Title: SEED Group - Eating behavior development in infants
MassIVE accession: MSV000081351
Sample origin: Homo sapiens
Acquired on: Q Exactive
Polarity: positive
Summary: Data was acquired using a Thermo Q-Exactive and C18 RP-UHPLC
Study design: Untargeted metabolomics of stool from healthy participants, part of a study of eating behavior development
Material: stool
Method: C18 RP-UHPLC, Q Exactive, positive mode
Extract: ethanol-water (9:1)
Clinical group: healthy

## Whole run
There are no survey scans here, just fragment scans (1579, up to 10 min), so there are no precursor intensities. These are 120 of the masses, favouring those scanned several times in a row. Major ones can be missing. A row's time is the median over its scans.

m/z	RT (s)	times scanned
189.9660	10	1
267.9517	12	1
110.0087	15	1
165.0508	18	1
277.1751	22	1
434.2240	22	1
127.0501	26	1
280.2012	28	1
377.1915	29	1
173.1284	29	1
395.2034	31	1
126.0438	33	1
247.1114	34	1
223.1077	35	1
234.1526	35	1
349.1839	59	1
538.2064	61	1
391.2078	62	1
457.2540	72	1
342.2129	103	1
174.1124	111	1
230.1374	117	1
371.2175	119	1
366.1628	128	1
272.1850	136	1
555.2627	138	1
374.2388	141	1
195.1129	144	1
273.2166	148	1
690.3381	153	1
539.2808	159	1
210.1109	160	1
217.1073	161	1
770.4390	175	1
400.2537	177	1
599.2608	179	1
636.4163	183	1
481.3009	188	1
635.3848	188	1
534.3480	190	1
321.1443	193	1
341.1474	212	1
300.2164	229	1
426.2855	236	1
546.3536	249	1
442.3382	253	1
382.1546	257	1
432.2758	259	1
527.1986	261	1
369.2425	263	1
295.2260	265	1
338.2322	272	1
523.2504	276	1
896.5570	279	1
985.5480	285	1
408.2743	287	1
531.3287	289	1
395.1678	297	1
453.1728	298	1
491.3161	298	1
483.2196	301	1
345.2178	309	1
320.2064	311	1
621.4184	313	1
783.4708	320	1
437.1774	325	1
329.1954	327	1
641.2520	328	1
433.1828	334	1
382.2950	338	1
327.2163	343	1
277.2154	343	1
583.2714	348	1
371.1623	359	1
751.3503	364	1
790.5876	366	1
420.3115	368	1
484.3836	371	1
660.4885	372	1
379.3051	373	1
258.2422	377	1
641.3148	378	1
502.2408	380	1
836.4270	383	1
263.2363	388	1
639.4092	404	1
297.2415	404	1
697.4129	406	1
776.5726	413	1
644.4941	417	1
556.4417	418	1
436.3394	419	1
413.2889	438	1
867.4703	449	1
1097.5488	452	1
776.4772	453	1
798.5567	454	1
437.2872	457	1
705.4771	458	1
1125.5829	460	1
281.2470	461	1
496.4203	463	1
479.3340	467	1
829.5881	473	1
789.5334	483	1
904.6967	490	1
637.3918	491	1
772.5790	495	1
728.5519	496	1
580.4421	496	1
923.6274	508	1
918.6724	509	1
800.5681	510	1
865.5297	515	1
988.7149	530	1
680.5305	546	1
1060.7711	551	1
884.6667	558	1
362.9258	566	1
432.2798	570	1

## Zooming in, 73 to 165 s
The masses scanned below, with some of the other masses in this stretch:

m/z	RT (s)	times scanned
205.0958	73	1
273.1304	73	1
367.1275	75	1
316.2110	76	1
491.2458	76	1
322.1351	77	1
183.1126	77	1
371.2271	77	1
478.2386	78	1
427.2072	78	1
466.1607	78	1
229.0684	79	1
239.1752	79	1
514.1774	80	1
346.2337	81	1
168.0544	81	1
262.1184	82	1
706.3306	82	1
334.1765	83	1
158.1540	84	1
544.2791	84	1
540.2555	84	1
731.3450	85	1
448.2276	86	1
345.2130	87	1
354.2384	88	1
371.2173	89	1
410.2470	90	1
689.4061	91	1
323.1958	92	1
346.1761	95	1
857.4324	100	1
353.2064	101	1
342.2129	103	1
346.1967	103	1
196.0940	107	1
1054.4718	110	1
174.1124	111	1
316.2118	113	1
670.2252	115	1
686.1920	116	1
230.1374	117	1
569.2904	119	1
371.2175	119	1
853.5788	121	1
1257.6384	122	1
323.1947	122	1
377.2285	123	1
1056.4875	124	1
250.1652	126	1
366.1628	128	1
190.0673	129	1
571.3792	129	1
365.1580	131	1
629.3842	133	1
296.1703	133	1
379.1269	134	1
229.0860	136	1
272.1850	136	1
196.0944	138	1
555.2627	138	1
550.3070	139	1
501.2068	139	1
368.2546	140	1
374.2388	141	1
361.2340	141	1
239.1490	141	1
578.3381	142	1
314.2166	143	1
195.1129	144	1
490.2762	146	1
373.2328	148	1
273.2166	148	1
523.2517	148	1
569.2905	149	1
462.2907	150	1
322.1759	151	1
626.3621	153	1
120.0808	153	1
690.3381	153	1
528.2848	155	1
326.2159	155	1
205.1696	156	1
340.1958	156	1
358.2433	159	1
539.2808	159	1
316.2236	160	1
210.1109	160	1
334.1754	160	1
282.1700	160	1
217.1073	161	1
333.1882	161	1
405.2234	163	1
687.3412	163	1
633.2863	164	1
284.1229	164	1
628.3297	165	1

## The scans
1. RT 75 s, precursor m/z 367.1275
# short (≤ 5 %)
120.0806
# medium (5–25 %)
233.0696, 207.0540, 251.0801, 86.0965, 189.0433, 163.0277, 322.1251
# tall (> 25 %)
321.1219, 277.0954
Precursor loses CH2O2 to 321.1219. By mass alone: 86.0965 C5H12N+. Tentative formulas, best first: C12H23N4O7S+ 0.13.

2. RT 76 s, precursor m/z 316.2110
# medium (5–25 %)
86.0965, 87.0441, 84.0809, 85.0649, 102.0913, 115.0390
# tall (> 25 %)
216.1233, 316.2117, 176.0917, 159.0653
Tentatively COC(=O)CCC(=O)OCCN1C(C)(C)CC(O)CC1(C)C (C16H29NO5, [M+H]+). Confidence 0.63.
Structure candidates for C16H29NO5 [M+H]+, most likely first: COC(=O)CCC(=O)OCCN1C(C)(C)CC(O)CC1(C)C 0.63 | C=C(CC(=O)OC)OOCCN1C(C)(C)CC(O)CC1(C)C 0.06 | COC(=O)CCC(=O)OCCN1C(C)(C)CCC(O)C1(C)C 0.03 | other 0.28
Fragment ions: 84.0809 C5H10N+ | 85.0649 C5H9O+ | 86.0965 C5H12N+ | 87.0441 C4H7O2+ | 102.0913 C5H12NO+ | 115.0390 C5H7O3+ | 159.0653 C7H11O4+ | 176.0917 C7H14NO4+ | 216.1233 C10H18NO4+ | 316.2117 C16H30NO5+ (precursor)

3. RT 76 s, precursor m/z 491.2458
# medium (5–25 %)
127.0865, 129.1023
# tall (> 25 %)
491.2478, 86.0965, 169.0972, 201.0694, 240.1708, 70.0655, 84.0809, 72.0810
By mass alone: 169.0972 C8H13N2O2+, 129.1023 C6H13N2O+, 86.0965 C5H12N+, 84.0809 C5H10N+, 72.0810 C4H10N+, 70.0655 C4H8N+. Possible markers: 86.0965 (leucine or isoleucine immonium), 84.0809 (lysine or pipecolate immonium), 70.0655 (proline immonium).

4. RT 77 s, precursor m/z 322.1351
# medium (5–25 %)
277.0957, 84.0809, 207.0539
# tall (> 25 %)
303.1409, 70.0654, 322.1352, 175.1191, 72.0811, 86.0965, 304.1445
By mass alone: 86.0965 C5H12N+, 84.0809 C5H10N+, 72.0811 C4H10N+, 70.0654 C4H8N+. Possible markers: 86.0965 (leucine or isoleucine immonium), 84.0809 (lysine or pipecolate immonium), 70.0654 (proline immonium).

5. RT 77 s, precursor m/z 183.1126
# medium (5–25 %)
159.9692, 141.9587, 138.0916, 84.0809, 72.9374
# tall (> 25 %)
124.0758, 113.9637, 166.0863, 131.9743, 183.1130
Composition C9H15N2O2+; not identified further. This ion alone may not settle the call.

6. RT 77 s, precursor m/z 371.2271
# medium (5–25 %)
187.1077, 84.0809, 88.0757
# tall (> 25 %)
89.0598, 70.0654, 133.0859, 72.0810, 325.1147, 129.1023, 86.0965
By mass alone: 129.1023 C6H13N2O+, 89.0598 C4H9O2+, 88.0757 C4H10NO+, 86.0965 C5H12N+, 84.0809 C5H10N+, 72.0810 C4H10N+, 70.0654 C4H8N+. Possible markers: 89.0598 (polyethylene glycol unit), 86.0965 (leucine or isoleucine immonium), 84.0809 (lysine or pipecolate immonium).

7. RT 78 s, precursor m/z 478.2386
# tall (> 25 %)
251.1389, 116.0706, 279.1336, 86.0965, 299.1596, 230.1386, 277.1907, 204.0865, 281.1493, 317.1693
C20H36N3O10+; most likely C20H35N3O10 as [M+H]+. No structure assigned. Confidence 0.80.
Structure candidates for C20H35N3O10 [M+H]+, most likely first: CC(C)CC(NC(=O)C(CO)NCC(=O)C(O)C(O)C(O)CO)C(=O)N1CCCC1C(=O)O (in silico) 0.07 | CCC(C)C(NC(=O)C(CO)NCC(=O)C(O)C(O)C(O)CO)C(=O)N1CCCC1C(=O)O (in silico) 0.03 | other 0.90
Fragment ions: 86.0965 C5H12N+ | 116.0706 C5H10NO2+ | 204.0865 C8H14NO5+ | 230.1386 C11H20NO4+ | 251.1389 C13H19N2O3+ | 277.1907 C16H25N2O2+ | 281.1493 C14H21N2O4+ | 299.1596 C14H23N2O5+ | 317.1693 C14H25N2O6+

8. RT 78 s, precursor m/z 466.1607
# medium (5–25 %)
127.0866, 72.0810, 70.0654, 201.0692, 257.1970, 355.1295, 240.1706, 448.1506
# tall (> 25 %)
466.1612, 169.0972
Precursor loses H2O to 448.1506. By mass alone: 169.0972 C8H13N2O2+, 127.0866 C6H11N2O+, 72.0810 C4H10N+, 70.0654 C4H8N+. Possible markers: 70.0654 (proline immonium).

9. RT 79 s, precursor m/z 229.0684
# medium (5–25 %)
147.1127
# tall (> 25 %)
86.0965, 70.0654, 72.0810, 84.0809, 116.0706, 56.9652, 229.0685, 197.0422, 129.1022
Precursor loses CH4O to 197.0422. By mass alone: 70.0654 C4H8N+. Possible markers: 70.0654 (proline immonium).

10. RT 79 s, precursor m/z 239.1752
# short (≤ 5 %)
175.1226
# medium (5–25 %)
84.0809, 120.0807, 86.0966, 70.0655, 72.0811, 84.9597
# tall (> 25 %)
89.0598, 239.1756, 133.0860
Ion formula probably C13H23N2O2+. Confidence 0.55.
Fragment ions: 70.0655 C4H8N+ | 72.0811 C4H10N+ | 84.0809 C5H10N+ | 86.0966 C5H12N+ | 120.0807 C8H10N+ | 175.1226 C11H15N2+ | 239.1756 C13H23N2O2+ (precursor)

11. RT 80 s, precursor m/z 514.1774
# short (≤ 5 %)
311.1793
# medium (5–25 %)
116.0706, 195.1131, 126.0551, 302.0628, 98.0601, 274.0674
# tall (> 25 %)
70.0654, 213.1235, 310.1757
C21H32N5O6S2+; most likely C21H31N5O6S2 as [M+H]+. No structure assigned. Confidence 0.73.
Structure candidates for C21H31N5O6S2 [M+H]+, most likely first: NC1CSSCC(C(=O)N2CCCC2C(=O)N2CCCC2C(=O)N2CCCC2C(=O)O)NC1=O (in silico) 0.15 | other 0.85
Fragment ions: 70.0654 C4H8N+ | 98.0601 C5H8NO+ | 116.0706 C5H10NO2+ | 126.0551 C6H8NO2+ | 195.1131 C10H15N2O2+ | 213.1235 C10H17N2O3+ | 310.1757 C15H24N3O4+

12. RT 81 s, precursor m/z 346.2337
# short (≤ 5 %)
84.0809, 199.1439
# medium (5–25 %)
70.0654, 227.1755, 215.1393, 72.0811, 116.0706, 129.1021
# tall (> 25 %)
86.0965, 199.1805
Tentatively Leu-Leu-Thr, CC(C)CC(N)C(=O)NC(CC(C)C)C(=O)NC(C(=O)O)C(C)O or a related isomer (C16H31N3O5, [M+H]+). Confidence 0.50. Class: Polypeptides.
Fragment ions: 70.0654 C4H8N+ | 72.0811 C4H10N+ | 84.0809 C5H10N+ | 86.0965 C5H12N+ | 116.0706 C5H10NO2+ | 129.1021 C6H13N2O+ | 199.1439 C10H19N2O2+ | 199.1805 C11H23N2O+ | 215.1393 C10H19N2O3+ | 227.1755 C12H23N2O2+

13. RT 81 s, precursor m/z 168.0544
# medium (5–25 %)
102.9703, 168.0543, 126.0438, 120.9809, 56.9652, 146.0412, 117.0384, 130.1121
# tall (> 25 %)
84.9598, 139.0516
Reads as metal adduct ion. Confidence 0.57.

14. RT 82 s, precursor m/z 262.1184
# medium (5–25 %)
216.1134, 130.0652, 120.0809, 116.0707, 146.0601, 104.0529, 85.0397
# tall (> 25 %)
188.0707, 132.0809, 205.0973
Tentatively Glycyl-tryptophan, NCC(=O)NC(Cc1c[nH]c2ccccc12)C(=O)O or a related isomer (C13H15N3O3, [M+H]+). Confidence 0.65. Class: Carboxylic acids and derivatives.
Fragment ions: 85.0397 C3H5N2O+ | 116.0707 C5H10NO2+ | 120.0809 C8H10N+ | 130.0652 C9H8N+ | 132.0809 C9H10N+ | 146.0601 C9H8NO+ | 188.0707 C11H10NO2+ (C2H6N2O lost) | 205.0973 C11H13N2O2+ (C2H3NO lost) | 216.1134 C12H14N3O+ (CH2O2 lost)

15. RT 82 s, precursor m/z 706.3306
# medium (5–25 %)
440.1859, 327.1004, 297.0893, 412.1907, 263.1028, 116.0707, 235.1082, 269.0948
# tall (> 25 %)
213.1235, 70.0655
By mass alone: 116.0707 C5H10NO2+, 70.0655 C4H8N+. Possible markers: 70.0655 (proline immonium).

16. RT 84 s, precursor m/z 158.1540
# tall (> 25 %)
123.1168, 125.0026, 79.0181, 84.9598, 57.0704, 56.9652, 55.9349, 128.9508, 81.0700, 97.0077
Ion formula probably C9H20NO+. Much of the strong signal is not assigned to this ion.

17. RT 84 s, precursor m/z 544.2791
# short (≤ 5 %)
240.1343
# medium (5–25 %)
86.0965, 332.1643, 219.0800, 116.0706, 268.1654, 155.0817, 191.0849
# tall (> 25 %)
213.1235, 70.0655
C24H42N5O7S+; most likely C24H41N5O7S as [M+H]+. No structure assigned. Confidence 0.98.
Fragment ions: 70.0655 C4H8N+ | 86.0965 C5H12N+ | 116.0706 C5H10NO2+ | 155.0817 C7H11N2O2+ | 213.1235 C10H17N2O3+ | 240.1343 C11H18N3O3+ | 268.1654 C13H22N3O3+

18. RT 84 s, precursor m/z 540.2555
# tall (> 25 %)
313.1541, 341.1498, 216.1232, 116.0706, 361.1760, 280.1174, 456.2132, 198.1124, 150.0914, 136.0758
C25H38N3O10+; most likely C25H37N3O10 as [M+H]+. No structure assigned. Confidence 0.90. Class: Carboxylic acids and derivatives.
Structure candidates for C25H37N3O10 [M+H]+, most likely first: CC(C)C(NCC(=O)C(O)C(O)C(O)CO)C(=O)NC(Cc1ccc(O)cc1)C(=O)N1CCCC1C(=O)O (in silico) 0.11 | CC(C)C(NC(=O)C(Cc1ccc(O)cc1)NCC(=O)C(O)C(O)C(O)CO)C(=O)N1CCCC1C(=O)O (in silico) 0.06 | other 0.83
Fragment ions: 116.0706 C5H10NO2+ | 136.0758 C8H10NO+ | 150.0914 C9H12NO+ | 198.1124 C10H16NO3+ | 216.1232 C10H18NO4+ | 280.1174 C14H18NO5+ | 313.1541 C18H21N2O3+ | 361.1760 C19H25N2O5+ | 456.2132 C24H30N3O6+

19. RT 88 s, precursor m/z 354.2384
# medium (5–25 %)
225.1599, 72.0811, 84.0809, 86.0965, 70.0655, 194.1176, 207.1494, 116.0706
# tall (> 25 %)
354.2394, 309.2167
Composition C18H32N3O4+; not identified further. Confidence 0.98.
Fragment ions: 70.0655 C4H8N+ | 72.0811 C4H10N+ | 84.0809 C5H10N+ | 86.0965 C5H12N+ | 116.0706 C5H10NO2+ | 194.1176 C11H16NO2+ | 207.1494 C12H19N2O+ | 225.1599 C12H21N2O2+ | 309.2167 C17H29N2O3+ (CH3NO lost) | 354.2394 C18H32N3O4+ (precursor)

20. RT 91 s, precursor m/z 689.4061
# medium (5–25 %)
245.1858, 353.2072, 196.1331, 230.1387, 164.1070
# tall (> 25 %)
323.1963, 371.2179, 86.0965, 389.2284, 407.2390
By mass alone: 164.1070 C10H14NO+, 86.0965 C5H12N+. Possible markers: 86.0965 (leucine or isoleucine immonium).

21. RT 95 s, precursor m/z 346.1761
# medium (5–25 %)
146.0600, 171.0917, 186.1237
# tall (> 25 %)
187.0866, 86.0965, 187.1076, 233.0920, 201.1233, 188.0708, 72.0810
C18H24N3O4+; most likely C18H23N3O4 as [M+H]+. No structure assigned. Confidence 0.91.
Fragment ions: 72.0810 C4H10N+ | 86.0965 C5H12N+ | 146.0600 C9H8NO+ | 171.0917 C11H11N2+ | 186.1237 C8H16N3O2+ | 187.0866 C11H11N2O+ | 187.1076 C8H15N2O3+ | 188.0708 C11H10NO2+ | 201.1233 C9H17N2O3+ | 233.0920 C12H13N2O3+

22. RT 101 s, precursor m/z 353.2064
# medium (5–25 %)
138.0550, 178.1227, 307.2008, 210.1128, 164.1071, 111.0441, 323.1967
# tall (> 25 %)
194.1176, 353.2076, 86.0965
C18H29N2O5+; most likely C18H28N2O5 as [M+H]+. No structure assigned. Confidence 0.70.
Fragment ions: 86.0965 C5H12N+ | 111.0441 C6H7O2+ | 138.0550 C7H8NO2+ | 164.1071 C10H14NO+ | 178.1227 C11H16NO+ | 194.1176 C11H16NO2+ | 210.1128 C11H16NO3+ | 307.2008 C17H27N2O3+ (CH2O2 lost) | 323.1967 C17H27N2O4+ (CH2O lost) | 353.2076 C18H29N2O5+ (precursor)

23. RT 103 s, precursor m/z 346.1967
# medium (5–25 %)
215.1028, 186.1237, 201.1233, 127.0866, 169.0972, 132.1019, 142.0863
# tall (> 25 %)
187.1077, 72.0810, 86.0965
C15H28N3O6+; most likely C15H27N3O6 as [M+H]+. No structure assigned. Confidence 0.97. Class: Polypeptides.
Structure candidates for C15H27N3O6 [M+H]+, most likely first: Val-Asp-Ile, CCC(C)C(NC(=O)C(CC(=O)O)NC(=O)C(N)C(C)C)C(=O)O 0.09 | Val-Asp-Leu, CC(C)CC(NC(=O)C(CC(=O)O)NC(=O)C(N)C(C)C)C(=O)O 0.07 | other 0.84
Fragment ions: 72.0810 C4H10N+ | 86.0965 C5H12N+ | 127.0866 C6H11N2O+ | 132.1019 C6H14NO2+ | 142.0863 C7H12NO2+ | 169.0972 C8H13N2O2+ | 186.1237 C8H16N3O2+ | 187.1077 C8H15N2O3+ | 201.1233 C9H17N2O3+ | 215.1028 C9H15N2O4+

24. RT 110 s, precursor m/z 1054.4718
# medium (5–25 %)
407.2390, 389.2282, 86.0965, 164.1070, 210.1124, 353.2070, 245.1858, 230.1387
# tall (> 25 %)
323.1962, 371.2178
By mass alone: 164.1070 C10H14NO+, 86.0965 C5H12N+. Possible markers: 86.0965 (leucine or isoleucine immonium).

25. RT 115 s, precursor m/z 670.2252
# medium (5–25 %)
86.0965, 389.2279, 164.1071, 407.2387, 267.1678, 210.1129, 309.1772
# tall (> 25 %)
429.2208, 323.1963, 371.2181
By mass alone: 164.1071 C10H14NO+, 86.0965 C5H12N+. Possible markers: 86.0965 (leucine or isoleucine immonium).

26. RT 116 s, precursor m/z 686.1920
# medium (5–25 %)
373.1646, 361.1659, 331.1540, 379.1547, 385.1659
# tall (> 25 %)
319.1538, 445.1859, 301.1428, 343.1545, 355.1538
No confident match or formula.

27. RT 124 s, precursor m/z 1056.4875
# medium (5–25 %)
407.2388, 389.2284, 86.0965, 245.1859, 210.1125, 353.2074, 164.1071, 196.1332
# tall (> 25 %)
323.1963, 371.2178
By mass alone: 164.1071 C10H14NO+, 86.0965 C5H12N+. Possible markers: 86.0965 (leucine or isoleucine immonium).

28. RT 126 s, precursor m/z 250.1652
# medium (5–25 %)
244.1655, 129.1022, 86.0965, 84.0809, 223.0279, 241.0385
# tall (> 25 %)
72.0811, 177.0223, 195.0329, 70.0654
By mass alone: 129.1022 C6H13N2O+, 86.0965 C5H12N+, 84.0809 C5H10N+, 72.0811 C4H10N+, 70.0654 C4H8N+. Possible markers: 86.0965 (leucine or isoleucine immonium), 84.0809 (lysine or pipecolate immonium), 70.0654 (proline immonium).

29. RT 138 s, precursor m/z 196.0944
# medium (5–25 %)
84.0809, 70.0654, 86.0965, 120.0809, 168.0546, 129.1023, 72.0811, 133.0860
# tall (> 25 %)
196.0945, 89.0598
C8H15NNaO3+; most likely C8H15NO3 as [M+Na]+. No structure assigned. Confidence 0.91. Class: Carboxylic acids and derivatives. This ion alone may not settle the call.
Fragment ions: 70.0654 C4H8N+ | 72.0811 C4H10N+ | 84.0809 C5H10N+ | 86.0965 C5H12N+ | 89.0598 C4H9O2+ | 120.0809 C8H10N+ | 196.0945 C8H15NNaO3+ (precursor)

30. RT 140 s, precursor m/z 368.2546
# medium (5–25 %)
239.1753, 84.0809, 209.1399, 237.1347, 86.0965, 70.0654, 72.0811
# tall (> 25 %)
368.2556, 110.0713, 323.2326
Ion formula probably C19H34N3O4+. Confidence 0.69.
Fragment ions: 70.0654 C4H8N+ | 72.0811 C4H10N+ | 84.0809 C5H10N+ | 86.0965 C5H12N+ | 110.0713 C5H8N3+ | 239.1753 C13H23N2O2+ | 323.2326 C18H31N2O3+ (CH3NO lost) | 368.2556 C19H34N3O4+ (precursor)

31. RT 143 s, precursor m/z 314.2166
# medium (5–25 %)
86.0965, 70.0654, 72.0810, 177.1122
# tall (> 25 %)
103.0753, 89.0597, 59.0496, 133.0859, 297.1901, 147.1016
Composition C13H32NO7+; not identified further. Confidence 1.00. Class: Organooxygen compounds.
Fragment ions: 59.0496 C3H7O+ | 89.0597 C4H9O2+ | 103.0753 C5H11O2+ | 147.1016 C7H15O3+ | 297.1901 C13H29O7+ (NH3 lost)

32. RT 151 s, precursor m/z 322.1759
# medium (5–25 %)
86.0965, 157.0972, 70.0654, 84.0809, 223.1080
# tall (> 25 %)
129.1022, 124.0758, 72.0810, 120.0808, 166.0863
C16H24N3O4+; most likely C16H23N3O4 as [M+H]+. No structure assigned. Confidence 0.98.
Fragment ions: 70.0654 C4H8N+ | 72.0810 C4H10N+ | 84.0809 C5H10N+ | 86.0965 C5H12N+ | 120.0808 C8H10N+ | 124.0758 C7H10NO+ | 129.1022 C6H13N2O+ | 157.0972 C7H13N2O2+ | 166.0863 C9H12NO2+ | 223.1080 C11H15N2O3+ (C5H9NO lost)

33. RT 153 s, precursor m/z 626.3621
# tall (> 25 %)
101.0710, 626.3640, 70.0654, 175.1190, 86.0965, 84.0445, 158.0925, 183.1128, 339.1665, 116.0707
By mass alone: 116.0707 C5H10NO2+, 101.0710 C4H9N2O+, 86.0965 C5H12N+, 84.0445 C4H6NO+, 70.0654 C4H8N+. Possible markers: 86.0965 (leucine or isoleucine immonium), 84.0445 (glutamate or glutamine fragment), 70.0654 (proline immonium).

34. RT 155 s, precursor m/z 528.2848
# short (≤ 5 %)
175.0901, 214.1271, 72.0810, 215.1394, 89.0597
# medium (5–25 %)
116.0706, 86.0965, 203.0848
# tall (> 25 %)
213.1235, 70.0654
Composition C24H42N5O6S+; not identified further. Confidence 0.98. Class: Polypeptides.
Fragment ions: 70.0654 C4H8N+ | 86.0965 C5H12N+ | 116.0706 C5H10NO2+ | 175.0901 C7H15N2OS+ | 213.1235 C10H17N2O3+

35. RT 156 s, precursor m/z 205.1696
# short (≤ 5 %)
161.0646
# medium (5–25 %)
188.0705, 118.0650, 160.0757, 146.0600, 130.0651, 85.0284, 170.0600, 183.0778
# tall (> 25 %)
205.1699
By mass alone: 118.0650 C8H8N+.

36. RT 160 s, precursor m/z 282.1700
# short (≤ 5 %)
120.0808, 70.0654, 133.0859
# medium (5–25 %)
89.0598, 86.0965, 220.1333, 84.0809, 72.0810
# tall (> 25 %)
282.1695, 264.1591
Composition C15H24NO4+; not identified further. A better scan would help confirm this. Confidence 0.96.
Fragment ions: 70.0654 C4H8N+ | 72.0810 C4H10N+ | 84.0809 C5H10N+ | 86.0965 C5H12N+ | 120.0808 C8H10N+ | 220.1333 C13H18NO2+ (C2H6O2 lost) | 264.1591 C15H22NO3+ (H2O lost) | 282.1695 C15H24NO4+ (precursor)

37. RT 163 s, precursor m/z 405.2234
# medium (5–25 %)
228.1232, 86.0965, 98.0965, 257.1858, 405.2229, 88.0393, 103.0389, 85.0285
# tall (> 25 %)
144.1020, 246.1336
C18H33N2O8+; most likely C18H32N2O8 as [M+H]+. No structure assigned. Confidence 0.80. Class: Carboxylic acids and derivatives.
Fragment ions: 85.0285 C4H5O2+ | 86.0965 C5H12N+ | 88.0393 C3H6NO2+ | 98.0965 C6H12N+ | 103.0389 C4H7O3+ | 144.1020 C7H14NO2+ | 228.1232 C11H18NO4+ | 246.1336 C11H20NO5+ | 257.1858 C13H25N2O3+ | 405.2229 C18H33N2O8+ (precursor)

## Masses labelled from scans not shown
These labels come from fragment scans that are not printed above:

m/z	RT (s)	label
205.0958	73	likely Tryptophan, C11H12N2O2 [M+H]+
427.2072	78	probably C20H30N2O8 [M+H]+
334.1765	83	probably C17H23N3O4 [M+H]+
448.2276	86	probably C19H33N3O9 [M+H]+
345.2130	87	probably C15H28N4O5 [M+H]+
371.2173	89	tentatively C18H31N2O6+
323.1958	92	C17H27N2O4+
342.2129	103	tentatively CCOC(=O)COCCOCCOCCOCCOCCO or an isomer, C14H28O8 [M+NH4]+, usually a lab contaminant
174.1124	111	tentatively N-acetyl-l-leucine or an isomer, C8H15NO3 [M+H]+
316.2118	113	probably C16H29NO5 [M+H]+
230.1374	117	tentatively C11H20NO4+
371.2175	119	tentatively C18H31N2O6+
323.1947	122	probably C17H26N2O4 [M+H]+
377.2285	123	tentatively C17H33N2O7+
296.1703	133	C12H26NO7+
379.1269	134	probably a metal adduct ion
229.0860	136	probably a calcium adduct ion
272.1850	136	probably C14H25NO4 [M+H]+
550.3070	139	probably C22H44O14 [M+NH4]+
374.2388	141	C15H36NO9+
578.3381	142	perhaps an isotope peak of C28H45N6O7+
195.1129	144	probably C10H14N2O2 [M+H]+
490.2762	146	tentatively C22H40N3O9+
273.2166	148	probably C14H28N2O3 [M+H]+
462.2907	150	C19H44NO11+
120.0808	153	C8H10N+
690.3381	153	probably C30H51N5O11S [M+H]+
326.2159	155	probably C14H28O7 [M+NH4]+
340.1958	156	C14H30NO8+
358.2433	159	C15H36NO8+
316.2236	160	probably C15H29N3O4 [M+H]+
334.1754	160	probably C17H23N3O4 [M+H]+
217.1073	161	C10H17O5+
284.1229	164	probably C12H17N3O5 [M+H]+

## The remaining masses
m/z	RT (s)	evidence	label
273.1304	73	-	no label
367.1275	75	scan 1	no label
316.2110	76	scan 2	tentatively COC(=O)CCC(=O)OCCN1C(C)(C)CC(O)CC1(C)C, C16H29NO5 [M+H]+, usually a lab contaminant
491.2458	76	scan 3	no label
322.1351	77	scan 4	no label
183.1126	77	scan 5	probably C9H15N2O2+
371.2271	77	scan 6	no label
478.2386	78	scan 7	probably C20H35N3O10 [M+H]+
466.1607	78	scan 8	no label
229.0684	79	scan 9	no label
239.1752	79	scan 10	tentatively C13H23N2O2+
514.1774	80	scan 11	probably C21H31N5O6S2 [M+H]+
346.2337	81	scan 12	tentatively Leu-Leu-Thr or an isomer, C16H31N3O5 [M+H]+
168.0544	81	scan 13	probably a metal adduct ion
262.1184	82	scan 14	tentatively Glycyl-tryptophan or an isomer, C13H15N3O3 [M+H]+
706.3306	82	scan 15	no label
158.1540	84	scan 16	tentatively C9H20NO+ (the spectrum may be mixed)
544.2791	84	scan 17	probably C24H41N5O7S [M+H]+
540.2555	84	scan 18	probably C25H37N3O10 [M+H]+
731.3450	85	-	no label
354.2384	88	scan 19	C18H32N3O4+
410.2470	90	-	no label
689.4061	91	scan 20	no label
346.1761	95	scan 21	probably C18H23N3O4 [M+H]+
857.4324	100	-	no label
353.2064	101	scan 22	probably C18H28N2O5 [M+H]+
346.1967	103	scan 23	probably C15H27N3O6 [M+H]+
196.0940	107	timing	probably [M+Na]+ of the molecule that gives 174.1124 (tentatively N-acetyl-l-leucine or an isomer)
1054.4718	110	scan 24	no label
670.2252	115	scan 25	no label
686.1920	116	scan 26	no label
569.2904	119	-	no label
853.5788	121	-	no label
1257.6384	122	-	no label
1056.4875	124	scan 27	no label
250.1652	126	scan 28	no label
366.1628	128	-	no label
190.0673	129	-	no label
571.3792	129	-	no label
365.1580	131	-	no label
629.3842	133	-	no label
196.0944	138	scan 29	probably C8H15NO3 [M+Na]+
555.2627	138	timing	probably [M+Na]+ of the molecule that gives 550.3070 (C22H44O14)
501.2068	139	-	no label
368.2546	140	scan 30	tentatively C19H34N3O4+
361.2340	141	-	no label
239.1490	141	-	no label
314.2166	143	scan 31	C13H32NO7+
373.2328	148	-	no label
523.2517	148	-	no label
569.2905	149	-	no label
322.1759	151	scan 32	probably C16H23N3O4 [M+H]+
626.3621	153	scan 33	no label
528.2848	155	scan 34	C24H42N5O6S+
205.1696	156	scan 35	no label
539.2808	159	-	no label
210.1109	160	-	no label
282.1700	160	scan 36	probably C15H24NO4+
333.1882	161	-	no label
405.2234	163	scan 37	probably C18H32N2O8 [M+H]+
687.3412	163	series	likely a PEG-type polymer or detergent, in a series 44.026 Da apart in neutral mass
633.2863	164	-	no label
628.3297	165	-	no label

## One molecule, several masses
- At 111 s, 2 masses probably come from one molecule, tentatively N-acetyl-l-leucine or an isomer (C8H15NO3): 174.1124 [M+H]+ and 196.0940 [M+Na]+.
- At 139 s, 2 masses probably come from one molecule, C22H44O14: 550.3070 [M+NH4]+ and 555.2627 [M+Na]+.